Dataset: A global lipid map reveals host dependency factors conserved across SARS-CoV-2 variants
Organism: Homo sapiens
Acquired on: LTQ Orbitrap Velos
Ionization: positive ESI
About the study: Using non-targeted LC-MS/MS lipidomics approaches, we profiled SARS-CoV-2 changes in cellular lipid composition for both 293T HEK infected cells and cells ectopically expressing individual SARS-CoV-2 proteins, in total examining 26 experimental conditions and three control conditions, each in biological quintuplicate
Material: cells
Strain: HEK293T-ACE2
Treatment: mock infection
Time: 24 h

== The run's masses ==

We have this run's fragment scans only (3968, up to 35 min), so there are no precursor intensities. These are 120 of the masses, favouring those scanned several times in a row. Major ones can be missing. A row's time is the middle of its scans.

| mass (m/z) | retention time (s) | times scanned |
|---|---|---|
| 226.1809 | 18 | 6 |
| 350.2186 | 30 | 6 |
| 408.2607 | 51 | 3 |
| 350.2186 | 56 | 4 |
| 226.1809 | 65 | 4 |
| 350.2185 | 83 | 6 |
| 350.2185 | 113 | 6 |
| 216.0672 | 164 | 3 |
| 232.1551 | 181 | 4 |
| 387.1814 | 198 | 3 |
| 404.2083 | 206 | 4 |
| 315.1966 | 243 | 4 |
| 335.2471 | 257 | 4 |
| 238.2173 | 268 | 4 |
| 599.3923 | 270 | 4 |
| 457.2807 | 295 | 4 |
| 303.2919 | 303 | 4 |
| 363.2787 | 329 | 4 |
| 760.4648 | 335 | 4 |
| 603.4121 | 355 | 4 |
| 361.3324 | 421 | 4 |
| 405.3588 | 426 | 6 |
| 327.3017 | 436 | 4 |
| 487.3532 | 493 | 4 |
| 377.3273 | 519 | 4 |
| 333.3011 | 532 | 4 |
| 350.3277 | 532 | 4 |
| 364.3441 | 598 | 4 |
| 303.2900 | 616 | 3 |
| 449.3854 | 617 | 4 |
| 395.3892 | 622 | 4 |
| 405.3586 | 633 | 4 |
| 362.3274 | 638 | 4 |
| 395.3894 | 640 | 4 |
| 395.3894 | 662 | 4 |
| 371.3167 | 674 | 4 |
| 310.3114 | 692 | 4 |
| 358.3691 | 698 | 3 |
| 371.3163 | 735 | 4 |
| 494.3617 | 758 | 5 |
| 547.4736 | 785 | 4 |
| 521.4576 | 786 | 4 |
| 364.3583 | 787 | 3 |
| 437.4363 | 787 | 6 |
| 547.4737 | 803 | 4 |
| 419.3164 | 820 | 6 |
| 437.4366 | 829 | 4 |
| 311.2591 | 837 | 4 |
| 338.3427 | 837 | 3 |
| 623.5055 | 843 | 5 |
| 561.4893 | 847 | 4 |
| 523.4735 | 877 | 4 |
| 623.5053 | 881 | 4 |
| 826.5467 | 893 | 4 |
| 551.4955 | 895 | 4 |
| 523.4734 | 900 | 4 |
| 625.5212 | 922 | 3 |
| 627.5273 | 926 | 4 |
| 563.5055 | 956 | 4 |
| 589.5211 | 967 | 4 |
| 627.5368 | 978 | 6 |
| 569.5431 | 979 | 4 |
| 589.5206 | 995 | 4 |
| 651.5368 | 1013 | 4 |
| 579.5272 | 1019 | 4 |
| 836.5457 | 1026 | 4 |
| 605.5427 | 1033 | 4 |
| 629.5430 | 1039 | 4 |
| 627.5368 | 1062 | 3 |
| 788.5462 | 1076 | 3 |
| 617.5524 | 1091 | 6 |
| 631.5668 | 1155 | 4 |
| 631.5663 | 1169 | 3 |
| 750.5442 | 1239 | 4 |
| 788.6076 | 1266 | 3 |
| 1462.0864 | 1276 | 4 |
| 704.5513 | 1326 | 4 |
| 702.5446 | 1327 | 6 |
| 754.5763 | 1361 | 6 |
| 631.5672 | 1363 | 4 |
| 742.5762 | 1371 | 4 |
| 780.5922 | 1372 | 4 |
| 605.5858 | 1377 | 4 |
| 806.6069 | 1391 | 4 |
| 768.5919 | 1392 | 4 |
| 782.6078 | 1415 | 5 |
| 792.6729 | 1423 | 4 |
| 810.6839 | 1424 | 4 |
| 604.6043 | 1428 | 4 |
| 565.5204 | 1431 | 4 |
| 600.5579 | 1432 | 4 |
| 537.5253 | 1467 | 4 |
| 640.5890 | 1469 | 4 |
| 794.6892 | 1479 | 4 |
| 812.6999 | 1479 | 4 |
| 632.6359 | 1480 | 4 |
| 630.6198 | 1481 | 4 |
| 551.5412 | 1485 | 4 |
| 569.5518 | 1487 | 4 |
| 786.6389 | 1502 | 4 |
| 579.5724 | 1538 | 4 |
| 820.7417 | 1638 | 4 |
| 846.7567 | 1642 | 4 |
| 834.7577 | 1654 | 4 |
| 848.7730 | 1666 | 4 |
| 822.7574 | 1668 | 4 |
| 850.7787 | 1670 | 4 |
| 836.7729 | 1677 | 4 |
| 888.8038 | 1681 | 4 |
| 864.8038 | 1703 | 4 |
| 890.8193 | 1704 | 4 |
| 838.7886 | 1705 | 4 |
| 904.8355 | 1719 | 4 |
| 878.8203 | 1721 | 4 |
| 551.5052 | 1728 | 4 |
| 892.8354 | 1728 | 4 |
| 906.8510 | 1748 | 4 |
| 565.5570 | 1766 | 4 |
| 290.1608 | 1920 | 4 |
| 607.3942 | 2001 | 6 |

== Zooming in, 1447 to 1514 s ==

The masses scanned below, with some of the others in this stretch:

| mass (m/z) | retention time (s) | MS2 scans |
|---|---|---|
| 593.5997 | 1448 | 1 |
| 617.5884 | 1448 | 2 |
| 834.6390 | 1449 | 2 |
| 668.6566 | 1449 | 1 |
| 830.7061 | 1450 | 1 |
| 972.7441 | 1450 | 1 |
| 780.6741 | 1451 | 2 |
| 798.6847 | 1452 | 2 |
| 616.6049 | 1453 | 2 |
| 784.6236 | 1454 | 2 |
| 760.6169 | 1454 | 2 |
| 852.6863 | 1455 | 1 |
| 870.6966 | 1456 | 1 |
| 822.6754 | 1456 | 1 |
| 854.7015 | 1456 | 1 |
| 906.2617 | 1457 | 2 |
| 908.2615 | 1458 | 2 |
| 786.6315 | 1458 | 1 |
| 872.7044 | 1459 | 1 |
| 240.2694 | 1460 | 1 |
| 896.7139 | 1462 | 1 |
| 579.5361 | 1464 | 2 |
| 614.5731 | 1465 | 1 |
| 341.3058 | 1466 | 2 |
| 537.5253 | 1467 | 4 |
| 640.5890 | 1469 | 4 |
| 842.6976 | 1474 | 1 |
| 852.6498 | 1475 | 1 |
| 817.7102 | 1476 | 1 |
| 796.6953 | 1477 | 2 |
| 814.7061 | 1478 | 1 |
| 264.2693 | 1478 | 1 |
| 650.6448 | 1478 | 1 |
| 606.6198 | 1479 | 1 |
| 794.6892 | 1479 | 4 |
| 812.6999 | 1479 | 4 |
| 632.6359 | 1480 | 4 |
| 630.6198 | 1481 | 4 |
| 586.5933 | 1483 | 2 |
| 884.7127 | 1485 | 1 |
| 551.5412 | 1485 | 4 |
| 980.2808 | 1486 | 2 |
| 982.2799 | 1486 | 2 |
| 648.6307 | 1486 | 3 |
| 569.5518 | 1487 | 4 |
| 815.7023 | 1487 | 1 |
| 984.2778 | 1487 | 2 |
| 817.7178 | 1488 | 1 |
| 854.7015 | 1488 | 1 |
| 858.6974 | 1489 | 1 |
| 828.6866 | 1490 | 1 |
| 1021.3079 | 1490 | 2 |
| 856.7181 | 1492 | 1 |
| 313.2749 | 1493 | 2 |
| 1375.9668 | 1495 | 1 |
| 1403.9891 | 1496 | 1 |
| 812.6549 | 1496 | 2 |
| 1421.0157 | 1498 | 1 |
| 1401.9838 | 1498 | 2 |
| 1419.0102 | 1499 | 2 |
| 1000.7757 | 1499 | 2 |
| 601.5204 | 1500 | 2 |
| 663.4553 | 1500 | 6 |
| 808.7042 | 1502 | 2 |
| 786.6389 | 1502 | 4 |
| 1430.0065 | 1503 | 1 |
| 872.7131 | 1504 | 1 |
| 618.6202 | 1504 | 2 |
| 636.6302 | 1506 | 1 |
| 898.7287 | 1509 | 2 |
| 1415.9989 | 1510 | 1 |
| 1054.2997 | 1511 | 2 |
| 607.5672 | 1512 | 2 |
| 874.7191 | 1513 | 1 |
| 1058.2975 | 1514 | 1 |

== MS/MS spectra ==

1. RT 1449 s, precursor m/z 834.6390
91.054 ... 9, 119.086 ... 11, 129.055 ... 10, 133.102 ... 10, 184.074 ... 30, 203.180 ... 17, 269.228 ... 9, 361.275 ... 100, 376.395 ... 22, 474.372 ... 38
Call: Ion formula C49H89NO7P+; adduct and structure open. Estimated probability 0.93. Class: Glycerophospholipids.
Peak assignments: 91.054 C7H7+; 119.086 C9H11+; 129.055 C6H9O3+; 133.102 C10H13+; 184.074 C5H15NO4P+; 203.180 C15H23+; 269.228 C20H29+; 361.275 C23H37O3+; 376.395 C26H50N+; 474.372 C26H53NO4P+

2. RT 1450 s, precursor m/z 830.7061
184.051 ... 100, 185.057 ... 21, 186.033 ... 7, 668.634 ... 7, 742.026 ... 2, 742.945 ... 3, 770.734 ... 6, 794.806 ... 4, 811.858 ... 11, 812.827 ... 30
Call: Best ion formula, uncertain: C48H97NO7P+. A better scan would help confirm this. Estimated probability 0.83.
Peak assignments: 185.057 C5H14O5P+; 186.033 C7H9NO3P+; 668.634 C45H82NO2+

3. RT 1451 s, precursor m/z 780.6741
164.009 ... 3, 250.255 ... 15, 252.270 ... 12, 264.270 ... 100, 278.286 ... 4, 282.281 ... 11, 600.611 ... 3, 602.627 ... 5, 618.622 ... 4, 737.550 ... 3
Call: Ion C47H90NO7+, likely [M+H-H2O]+ of C47H91NO8; structure open. Estimated probability 0.99. Class: Sphingolipids.
Peak assignments: 250.255 C17H32N+; 252.270 C17H34N+; 264.270 C18H34N+; 282.281 C18H36NO+; 602.627 C41H80NO+

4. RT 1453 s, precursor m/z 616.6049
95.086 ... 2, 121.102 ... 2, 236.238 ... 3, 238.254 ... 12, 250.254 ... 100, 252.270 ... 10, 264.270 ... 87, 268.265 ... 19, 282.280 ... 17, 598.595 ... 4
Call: [M+H-H2O]+ of Cer 41:2;O2, C41H79NO3 (rule-based lipid annotation). Only the total of carbons and double bonds is known.
Peak assignments: 238.254 C16H32N+; 250.254 C17H32N+; 252.270 C17H34N+; 264.270 C18H34N+; 268.265 C17H34NO+; 282.280 C18H36NO+

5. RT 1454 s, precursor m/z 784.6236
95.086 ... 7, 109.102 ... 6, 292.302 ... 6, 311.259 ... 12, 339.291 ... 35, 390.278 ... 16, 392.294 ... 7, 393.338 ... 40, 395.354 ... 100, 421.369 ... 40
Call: Ion formula C45H87NO7P+; adduct and structure open. Estimated probability 1.00. Class: Glycerophospholipids.
Peak assignments: 95.086 C7H11+; 109.102 C8H13+; 292.302 C20H38N+; 311.259 C19H35O3+; 339.291 C21H39O3+; 390.278 C20H41NO4P+; 392.294 C20H43NO4P+; 393.338 C25H45O3+; 395.354 C25H47O3+; 421.369 C27H49O3+

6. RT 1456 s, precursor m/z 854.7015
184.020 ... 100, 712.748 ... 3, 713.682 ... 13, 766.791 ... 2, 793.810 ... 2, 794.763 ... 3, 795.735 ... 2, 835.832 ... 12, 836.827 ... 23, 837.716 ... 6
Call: Best ion formula, uncertain: C50H97NO7P+. Much of the strong signal is not assigned to this ion.

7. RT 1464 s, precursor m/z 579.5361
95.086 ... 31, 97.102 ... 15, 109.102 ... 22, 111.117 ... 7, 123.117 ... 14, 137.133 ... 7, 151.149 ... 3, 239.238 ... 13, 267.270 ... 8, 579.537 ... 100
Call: Ion formula C37H71O4+; adduct and structure open. Estimated probability 1.00. Class: Glycerolipids.
Peak assignments: 95.086 C7H11+; 97.102 C7H13+; 109.102 C8H13+; 111.117 C8H15+; 123.117 C9H15+; 137.133 C10H17+; 151.149 C11H19+; 239.238 C16H31O+; 267.270 C18H35O+; 579.537 C37H71O4+ (precursor)

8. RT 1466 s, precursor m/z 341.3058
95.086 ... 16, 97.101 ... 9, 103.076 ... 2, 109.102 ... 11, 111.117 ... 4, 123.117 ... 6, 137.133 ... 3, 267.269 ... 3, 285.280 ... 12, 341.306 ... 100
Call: Ion formula C21H41O3+; adduct and structure open. Estimated probability 1.00. Class: Glycerolipids.
Peak assignments: 95.086 C7H11+; 97.101 C7H13+; 103.076 C5H11O2+; 109.102 C8H13+; 111.117 C8H15+; 123.117 C9H15+; 137.133 C10H17+; 267.269 C18H35O+; 285.280 C18H37O2+; 341.306 C21H41O3+ (precursor)

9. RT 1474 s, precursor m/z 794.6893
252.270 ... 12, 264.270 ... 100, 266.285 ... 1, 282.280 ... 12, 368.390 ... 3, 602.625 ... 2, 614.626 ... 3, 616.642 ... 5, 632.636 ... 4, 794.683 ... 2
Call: Ion C48H92NO7+, likely [M+H-H2O]+ of C48H93NO8; structure open. Estimated probability 0.99. Class: Sphingolipids.
Peak assignments: 252.270 C17H34N+; 264.270 C18H34N+; 282.280 C18H36NO+; 616.642 C42H82NO+; 794.683 C48H92NO7+ (precursor)

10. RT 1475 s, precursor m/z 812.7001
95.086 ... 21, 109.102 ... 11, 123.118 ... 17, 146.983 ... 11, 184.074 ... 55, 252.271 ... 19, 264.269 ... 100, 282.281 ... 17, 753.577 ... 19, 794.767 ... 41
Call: Fragments are those of a hexosylceramide. Mass fits HexCer 18:1;O2/24:0, C48H93NO8, as [M+H]+. Double-bond positions are not determined.
Peak assignments: 95.086 C7H11+; 109.102 C8H13+; 123.118 C9H15+; 252.271 C17H34N+; 264.269 C18H34N+; 282.281 C18H36NO+

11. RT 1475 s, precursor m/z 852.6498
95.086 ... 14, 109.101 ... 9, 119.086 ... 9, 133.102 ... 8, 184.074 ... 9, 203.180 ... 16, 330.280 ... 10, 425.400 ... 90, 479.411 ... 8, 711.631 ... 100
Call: Ion formula C49H91NO8P+; adduct and structure open. Estimated probability 0.99. Class: Glycerophospholipids.
Peak assignments: 95.086 C7H11+; 109.101 C8H13+; 119.086 C9H11+; 133.102 C10H13+; 184.074 C5H15NO4P+; 203.180 C15H23+; 330.280 C22H36NO+; 425.400 C27H53O3+; 479.411 C30H55O4+; 711.631 C47H83O4+

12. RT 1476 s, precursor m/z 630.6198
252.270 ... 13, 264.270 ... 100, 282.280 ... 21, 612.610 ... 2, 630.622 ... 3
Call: Ion C42H80NO2+, likely [M+H-H2O]+ of C42H81NO3; structure open. Estimated probability 1.00. Class: Sphingolipids.
Peak assignments: 252.270 C17H34N+; 264.270 C18H34N+; 282.280 C18H36NO+; 630.622 C42H80NO2+ (precursor)

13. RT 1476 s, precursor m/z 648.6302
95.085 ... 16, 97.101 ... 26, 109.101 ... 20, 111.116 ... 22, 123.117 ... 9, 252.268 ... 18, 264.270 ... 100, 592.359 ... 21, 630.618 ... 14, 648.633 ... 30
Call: [M+H]+ of Cer 18:1;O2/24:1, C42H81NO3 (rule-based lipid annotation). Double-bond positions are not determined.
Peak assignments: 95.085 C7H11+; 97.101 C7H13+; 109.101 C8H13+; 111.116 C8H15+; 123.117 C9H15+; 264.270 C18H34N+; 630.618 C42H80NO2+; 648.633 C42H82NO3+ (precursor)

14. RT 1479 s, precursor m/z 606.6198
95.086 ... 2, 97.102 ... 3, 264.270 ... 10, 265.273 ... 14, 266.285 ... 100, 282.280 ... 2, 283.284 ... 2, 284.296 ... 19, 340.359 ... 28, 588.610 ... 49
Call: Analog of Cer 40:1;O2; mass difference -15.9949, -O. Formula C40H79NO2, [M+H]+. Suggests one oxygen fewer (a deoxy form). The formula is firmer than the structure.
Peak assignments: 95.086 C7H11+; 97.102 C7H13+; 264.270 C18H34N+; 266.285 C18H36N+; 282.280 C18H36NO+; 284.296 C18H38NO+; 340.359 C22H46NO+; 588.610 C40H78NO+

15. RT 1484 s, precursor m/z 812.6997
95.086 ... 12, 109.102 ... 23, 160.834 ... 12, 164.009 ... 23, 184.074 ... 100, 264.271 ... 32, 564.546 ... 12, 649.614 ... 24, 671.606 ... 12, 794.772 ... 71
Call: Lipid: HexCer 18:1;O2/24:0 (C48H93NO8, [M+H]+). Double-bond positions are not determined.
Peak assignments: 95.086 C7H11+; 109.102 C8H13+; 649.614 C42H81O4+

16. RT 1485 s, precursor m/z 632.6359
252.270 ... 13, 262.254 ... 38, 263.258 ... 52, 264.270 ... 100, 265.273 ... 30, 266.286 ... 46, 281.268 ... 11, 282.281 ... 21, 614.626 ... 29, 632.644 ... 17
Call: Fragments are those of a ceramide. Mass fits Cer 42:1;O2, C42H83NO3, as [M+H-H2O]+. Only the total of carbons and double bonds is known.
Peak assignments: 252.270 C17H34N+; 262.254 C18H32N+; 264.270 C18H34N+; 266.286 C18H36N+; 282.281 C18H36NO+; 614.626 C42H80NO+; 632.644 C42H82NO2+ (precursor)

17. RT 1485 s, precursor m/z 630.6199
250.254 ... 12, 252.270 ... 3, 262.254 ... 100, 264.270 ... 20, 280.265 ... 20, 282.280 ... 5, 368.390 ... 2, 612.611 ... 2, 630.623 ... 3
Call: Ion formula C42H80NO2+; adduct and structure open. Estimated probability 1.00. Class: Fatty Acyls.
Peak assignments: 250.254 C17H32N+; 262.254 C18H32N+; 264.270 C18H34N+; 280.265 C18H34NO+; 282.280 C18H36NO+; 630.623 C42H80NO2+ (precursor)

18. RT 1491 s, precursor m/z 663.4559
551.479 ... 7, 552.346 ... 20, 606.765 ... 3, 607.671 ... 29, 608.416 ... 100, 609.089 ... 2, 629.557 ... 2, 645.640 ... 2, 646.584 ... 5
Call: [M+H]+ of C42H63O4P, probably Tris(2,4-di-tert-butylphenyl)phosphate, CC(C)(C)c1ccc(OP(=O)(Oc2ccc(C(C)(C)C)cc2C(C)(C)C)Oc2ccc(C(C)(C)C)cc2C(C)(C)C)c(C(C)(C)C)c1. Estimated probability 0.77. Class: Organic phosphoric acids and derivatives. A better scan would help confirm this.
Candidates for C42H63O4P [M+H]+, with the chance of each: Tris(2,4-di-tert-butylphenyl)phosphate, CC(C)(C)c1ccc(OP(=O)(Oc2ccc(C(C)(C)C)cc2C(C)(C)C)Oc2ccc(C(C)(C)C)cc2C(C)(C)C)c(C(C)(C)C)c1, p=0.77; something else, p=0.23

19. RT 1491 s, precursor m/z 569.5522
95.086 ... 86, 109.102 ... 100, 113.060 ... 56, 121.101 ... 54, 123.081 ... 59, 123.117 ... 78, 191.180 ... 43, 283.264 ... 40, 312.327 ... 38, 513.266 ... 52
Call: Best ion formula, uncertain: C36H73O4+. Estimated probability 0.83.
Peak assignments: 95.086 C7H11+; 109.102 C8H13+; 113.060 C6H9O2+; 121.101 C9H13+; 123.081 C8H11O+; 123.117 C9H15+; 191.180 C14H23+; 283.264 C18H35O2+

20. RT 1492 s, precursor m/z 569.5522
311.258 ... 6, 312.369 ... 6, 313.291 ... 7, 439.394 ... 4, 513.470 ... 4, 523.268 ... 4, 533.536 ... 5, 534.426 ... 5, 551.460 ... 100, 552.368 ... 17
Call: Best ion formula, uncertain: C36H73O4+. Much of the strong signal is not assigned to this ion.

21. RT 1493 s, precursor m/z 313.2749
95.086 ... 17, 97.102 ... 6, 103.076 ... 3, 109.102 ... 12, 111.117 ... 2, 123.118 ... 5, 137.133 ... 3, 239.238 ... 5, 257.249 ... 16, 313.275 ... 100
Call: Ion formula C19H37O3+; adduct and structure open. Estimated probability 1.00. Class: Glycerolipids.
Peak assignments: 95.086 C7H11+; 97.102 C7H13+; 103.076 C5H11O2+; 109.102 C8H13+; 111.117 C8H15+; 123.118 C9H15+; 137.133 C10H17+; 239.238 C16H31O+; 257.249 C16H33O2+; 313.275 C19H37O3+ (precursor)

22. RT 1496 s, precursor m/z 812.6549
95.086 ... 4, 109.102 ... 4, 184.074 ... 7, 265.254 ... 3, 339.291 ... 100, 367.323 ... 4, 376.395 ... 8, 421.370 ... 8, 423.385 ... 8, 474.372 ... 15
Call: Ion C47H91NO7P+, likely [M+H]+ of C47H90NO7P; structure open. Estimated probability 0.99. Class: Glycerophospholipids.
Peak assignments: 95.086 C7H11+; 184.074 C5H15NO4P+; 339.291 C21H39O3+; 376.395 C26H50N+; 421.370 C27H49O3+; 423.385 C27H51O3+; 474.372 C26H53NO4P+

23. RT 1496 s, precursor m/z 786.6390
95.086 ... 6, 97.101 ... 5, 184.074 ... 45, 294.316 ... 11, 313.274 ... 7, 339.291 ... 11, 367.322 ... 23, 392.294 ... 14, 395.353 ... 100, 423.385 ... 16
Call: A weak lead: PE O-40:2, C45H88NO7P, [M+H]+. Estimated probability 0.55.
Peak assignments: 95.086 C7H11+; 97.101 C7H13+; 184.074 C5H15NO4P+; 294.316 C20H40N+; 313.274 C19H37O3+; 339.291 C21H39O3+; 367.322 C23H43O3+; 392.294 C20H43NO4P+; 395.353 C25H47O3+; 423.385 C27H51O3+

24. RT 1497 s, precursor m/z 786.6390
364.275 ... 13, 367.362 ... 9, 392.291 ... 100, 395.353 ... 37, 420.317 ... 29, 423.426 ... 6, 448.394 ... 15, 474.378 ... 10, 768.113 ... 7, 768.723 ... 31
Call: Ion formula C45H89NO7P+; adduct and structure open.

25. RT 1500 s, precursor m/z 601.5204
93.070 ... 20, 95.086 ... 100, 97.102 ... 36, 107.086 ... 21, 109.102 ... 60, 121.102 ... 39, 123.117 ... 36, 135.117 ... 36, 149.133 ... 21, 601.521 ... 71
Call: Ion C39H69O4+, likely [M+H-H2O]+ of C39H70O5; structure open. Estimated probability 0.84.
Peak assignments: 93.070 C7H9+; 95.086 C7H11+; 97.102 C7H13+; 107.086 C8H11+; 109.102 C8H13+; 121.102 C9H13+; 123.117 C9H15+; 135.117 C10H15+; 149.133 C11H17+; 601.521 C39H69O4+ (precursor)

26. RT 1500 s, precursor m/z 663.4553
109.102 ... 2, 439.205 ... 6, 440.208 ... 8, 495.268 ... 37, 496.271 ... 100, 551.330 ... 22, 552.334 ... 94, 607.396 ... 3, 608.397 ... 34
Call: [M+H]+ of C42H63O4P, probably Tris(2,4-di-tert-butylphenyl)phosphate, CC(C)(C)c1ccc(OP(=O)(Oc2ccc(C(C)(C)C)cc2C(C)(C)C)Oc2ccc(C(C)(C)C)cc2C(C)(C)C)c(C(C)(C)C)c1.

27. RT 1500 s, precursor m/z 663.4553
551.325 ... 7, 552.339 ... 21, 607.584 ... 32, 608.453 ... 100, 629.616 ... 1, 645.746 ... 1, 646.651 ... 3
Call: Ion formula C42H64O4P+; adduct and structure open. A better scan would help confirm this. Much of the strong signal is not assigned to this ion.

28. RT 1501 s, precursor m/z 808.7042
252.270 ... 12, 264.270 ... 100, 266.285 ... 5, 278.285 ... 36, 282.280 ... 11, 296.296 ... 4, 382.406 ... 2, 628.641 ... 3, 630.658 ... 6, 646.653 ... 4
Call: Ion C49H94NO7+, likely [M+H-H2O]+ of C49H95NO8; structure open. Estimated probability 0.95.
Peak assignments: 252.270 C17H34N+; 264.270 C18H34N+; 266.285 C18H36N+; 278.285 C19H36N+; 282.280 C18H36NO+; 630.658 C43H84NO+; 646.653 C43H84NO2+

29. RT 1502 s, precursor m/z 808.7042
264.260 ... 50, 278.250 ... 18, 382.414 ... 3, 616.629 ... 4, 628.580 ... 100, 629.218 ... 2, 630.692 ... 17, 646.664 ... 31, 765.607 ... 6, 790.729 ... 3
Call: Ion C49H94NO7+, likely [M+H-H2O]+ of C49H95NO8; structure open. A better scan would help confirm this. Estimated probability 0.90.
Peak assignments: 278.250 C18H32NO+; 628.580 C42H76O3+•; 630.692 C44H88N+

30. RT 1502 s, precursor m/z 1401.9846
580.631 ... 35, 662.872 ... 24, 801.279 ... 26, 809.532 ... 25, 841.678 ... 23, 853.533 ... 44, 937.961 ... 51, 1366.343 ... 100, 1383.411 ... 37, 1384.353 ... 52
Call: Best ion formula, uncertain: C77H143O17P2+. Another ion of the same compound would help confirm this. Much of the strong signal is not assigned to this ion.

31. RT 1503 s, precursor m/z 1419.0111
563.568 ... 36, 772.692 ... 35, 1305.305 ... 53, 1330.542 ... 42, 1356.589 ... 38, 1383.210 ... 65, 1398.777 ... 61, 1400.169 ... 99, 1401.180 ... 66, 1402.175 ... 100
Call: Best ion formula, uncertain: C77H146NO17P2+. A better scan would help confirm this. Much of the strong signal is not assigned to this ion.

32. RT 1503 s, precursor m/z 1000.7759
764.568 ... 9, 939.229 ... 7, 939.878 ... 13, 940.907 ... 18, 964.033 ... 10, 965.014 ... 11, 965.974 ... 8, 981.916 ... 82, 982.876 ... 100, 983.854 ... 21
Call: Best ion formula, uncertain: C60H107NO8P+. A better scan would help confirm this. Much of the strong signal is not assigned to this ion.

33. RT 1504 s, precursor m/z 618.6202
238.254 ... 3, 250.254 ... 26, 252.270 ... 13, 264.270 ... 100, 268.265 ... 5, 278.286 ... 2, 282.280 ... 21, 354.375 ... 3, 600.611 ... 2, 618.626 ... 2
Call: The fragments point to ceramide: Cer 18:1;O2/23:0, C41H81NO3, [M+H-H2O]+. Double-bond positions are not determined.
Peak assignments: 250.254 C17H32N+; 252.270 C17H34N+; 264.270 C18H34N+; 268.265 C17H34NO+; 282.280 C18H36NO+; 618.626 C41H80NO2+ (precursor)

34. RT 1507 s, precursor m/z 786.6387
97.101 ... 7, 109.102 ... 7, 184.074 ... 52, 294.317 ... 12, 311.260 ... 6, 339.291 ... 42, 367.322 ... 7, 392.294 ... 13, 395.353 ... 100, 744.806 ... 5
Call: Ion formula C45H89NO7P+; adduct and structure open. Estimated probability 1.00. Class: Glycerophospholipids.
Peak assignments: 97.101 C7H13+; 109.102 C8H13+; 184.074 C5H15NO4P+; 294.317 C20H40N+; 311.260 C19H35O3+; 339.291 C21H39O3+; 367.322 C23H43O3+; 392.294 C20H43NO4P+; 395.353 C25H47O3+

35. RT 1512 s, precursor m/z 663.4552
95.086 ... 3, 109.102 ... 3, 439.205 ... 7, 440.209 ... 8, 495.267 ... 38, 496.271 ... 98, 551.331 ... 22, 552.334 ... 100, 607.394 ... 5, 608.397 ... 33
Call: [M+H]+ of C42H63O4P, probably Tris(2,4-di-tert-butylphenyl)phosphate, CC(C)(C)c1ccc(OP(=O)(Oc2ccc(C(C)(C)C)cc2C(C)(C)C)Oc2ccc(C(C)(C)C)cc2C(C)(C)C)c(C(C)(C)C)c1.

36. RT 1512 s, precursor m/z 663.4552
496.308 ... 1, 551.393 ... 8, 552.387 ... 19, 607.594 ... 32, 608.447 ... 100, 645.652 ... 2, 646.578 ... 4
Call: Ion formula C42H64O4P+; adduct and structure open. A better scan would help confirm this. Much of the strong signal is not assigned to this ion.

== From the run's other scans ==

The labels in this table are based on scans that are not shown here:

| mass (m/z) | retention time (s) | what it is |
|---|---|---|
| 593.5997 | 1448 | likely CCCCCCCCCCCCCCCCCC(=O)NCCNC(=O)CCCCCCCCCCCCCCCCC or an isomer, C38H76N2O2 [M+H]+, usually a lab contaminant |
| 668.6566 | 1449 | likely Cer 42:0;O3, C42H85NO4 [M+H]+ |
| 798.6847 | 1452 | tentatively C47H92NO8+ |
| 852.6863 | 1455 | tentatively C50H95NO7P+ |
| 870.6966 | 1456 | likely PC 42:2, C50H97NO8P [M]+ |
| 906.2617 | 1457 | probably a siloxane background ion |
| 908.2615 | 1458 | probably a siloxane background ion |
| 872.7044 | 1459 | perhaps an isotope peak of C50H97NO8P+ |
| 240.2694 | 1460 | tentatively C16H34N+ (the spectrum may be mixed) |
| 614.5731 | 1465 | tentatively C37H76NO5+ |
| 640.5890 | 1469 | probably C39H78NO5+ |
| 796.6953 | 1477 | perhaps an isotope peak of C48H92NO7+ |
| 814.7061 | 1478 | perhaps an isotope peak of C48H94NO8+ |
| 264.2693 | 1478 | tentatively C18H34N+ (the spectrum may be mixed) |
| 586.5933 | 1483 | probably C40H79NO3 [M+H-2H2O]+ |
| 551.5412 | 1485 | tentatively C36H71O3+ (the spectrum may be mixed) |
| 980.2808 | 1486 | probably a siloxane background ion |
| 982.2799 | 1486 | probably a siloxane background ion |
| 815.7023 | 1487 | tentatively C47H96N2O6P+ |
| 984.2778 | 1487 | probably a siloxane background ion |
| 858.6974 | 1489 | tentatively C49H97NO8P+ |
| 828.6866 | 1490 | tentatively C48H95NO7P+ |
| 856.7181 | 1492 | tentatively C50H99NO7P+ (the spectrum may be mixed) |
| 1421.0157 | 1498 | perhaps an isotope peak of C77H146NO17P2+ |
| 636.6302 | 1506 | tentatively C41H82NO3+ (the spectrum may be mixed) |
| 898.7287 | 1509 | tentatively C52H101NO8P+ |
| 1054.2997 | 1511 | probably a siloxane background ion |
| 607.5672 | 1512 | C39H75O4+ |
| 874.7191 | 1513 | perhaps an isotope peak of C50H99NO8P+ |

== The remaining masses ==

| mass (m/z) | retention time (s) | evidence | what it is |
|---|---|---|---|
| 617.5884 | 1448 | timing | probably [M+H-NH3]+ of the molecule that gives 616.6049 (Cer 41:2;O2) |
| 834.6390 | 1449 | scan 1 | C49H89NO7P+ |
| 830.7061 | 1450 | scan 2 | tentatively C48H97NO7P+ |
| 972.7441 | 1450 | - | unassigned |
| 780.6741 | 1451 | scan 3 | probably C47H91NO8 [M+H-H2O]+ |
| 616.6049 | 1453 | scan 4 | Cer 41:2;O2, C41H79NO3 [M+H-H2O]+ |
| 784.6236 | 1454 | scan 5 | C45H87NO7P+ |
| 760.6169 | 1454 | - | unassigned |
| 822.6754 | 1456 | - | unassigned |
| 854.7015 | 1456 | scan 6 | tentatively C50H97NO7P+ (the spectrum may be mixed) |
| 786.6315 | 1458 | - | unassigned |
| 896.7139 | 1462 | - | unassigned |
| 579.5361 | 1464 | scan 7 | C37H71O4+ |
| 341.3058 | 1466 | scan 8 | C21H41O3+ |
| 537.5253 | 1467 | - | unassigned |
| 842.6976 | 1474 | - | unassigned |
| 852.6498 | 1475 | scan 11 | C49H91NO8P+ |
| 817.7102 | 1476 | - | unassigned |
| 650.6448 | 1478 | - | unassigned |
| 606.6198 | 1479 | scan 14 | probably C40H79NO2 [M+H]+ |
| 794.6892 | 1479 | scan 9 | probably C48H93NO8 [M+H-H2O]+ |
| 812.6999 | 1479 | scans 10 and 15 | HexCer 18:1;O2/24:0, C48H93NO8 [M+H]+ |
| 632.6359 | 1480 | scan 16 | Cer 42:1;O2, C42H83NO3 [M+H-H2O]+ |
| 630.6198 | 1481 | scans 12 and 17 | probably C42H81NO3 [M+H-H2O]+ |
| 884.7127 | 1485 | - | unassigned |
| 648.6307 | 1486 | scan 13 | Cer 18:1;O2/24:1, C42H81NO3 [M+H]+ |
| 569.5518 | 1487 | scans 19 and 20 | tentatively C36H73O4+ |
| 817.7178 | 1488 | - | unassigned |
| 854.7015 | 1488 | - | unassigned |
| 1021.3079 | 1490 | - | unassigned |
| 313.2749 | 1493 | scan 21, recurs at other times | C19H37O3+ (perhaps background, or a peak's tail) |
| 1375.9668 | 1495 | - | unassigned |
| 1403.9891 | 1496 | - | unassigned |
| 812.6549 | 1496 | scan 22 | probably C47H90NO7P [M+H]+ |
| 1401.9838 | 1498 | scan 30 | tentatively C77H143O17P2+ (the spectrum may be mixed) |
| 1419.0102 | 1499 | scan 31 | tentatively C77H146NO17P2+ (the spectrum may be mixed) |
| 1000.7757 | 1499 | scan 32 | tentatively C60H107NO8P+ (the spectrum may be mixed) |
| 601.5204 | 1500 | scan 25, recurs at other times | probably C39H70O5 [M+H-H2O]+ (perhaps background, or a peak's tail) |
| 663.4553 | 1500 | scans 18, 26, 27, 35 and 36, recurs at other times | likely Tris(2,4-di-tert-butylphenyl)phosphate, C42H63O4P [M+H]+, usually a lab contaminant (perhaps background, or a peak's tail) |
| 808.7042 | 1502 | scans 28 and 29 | probably C49H95NO8 [M+H-H2O]+ |
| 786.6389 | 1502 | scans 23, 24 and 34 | tentatively PE O-40:2, C45H88NO7P [M+H]+ |
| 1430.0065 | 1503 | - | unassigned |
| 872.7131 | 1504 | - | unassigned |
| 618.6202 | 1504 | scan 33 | Cer 18:1;O2/23:0, C41H81NO3 [M+H-H2O]+ |
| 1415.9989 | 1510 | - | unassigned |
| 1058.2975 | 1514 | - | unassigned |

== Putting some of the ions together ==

- At 1453 s, 2 masses probably come from one molecule, Cer 41:2;O2 (C41H79NO3): 616.6049 [M+H-H2O]+ and 617.5884 [M+H-NH3]+.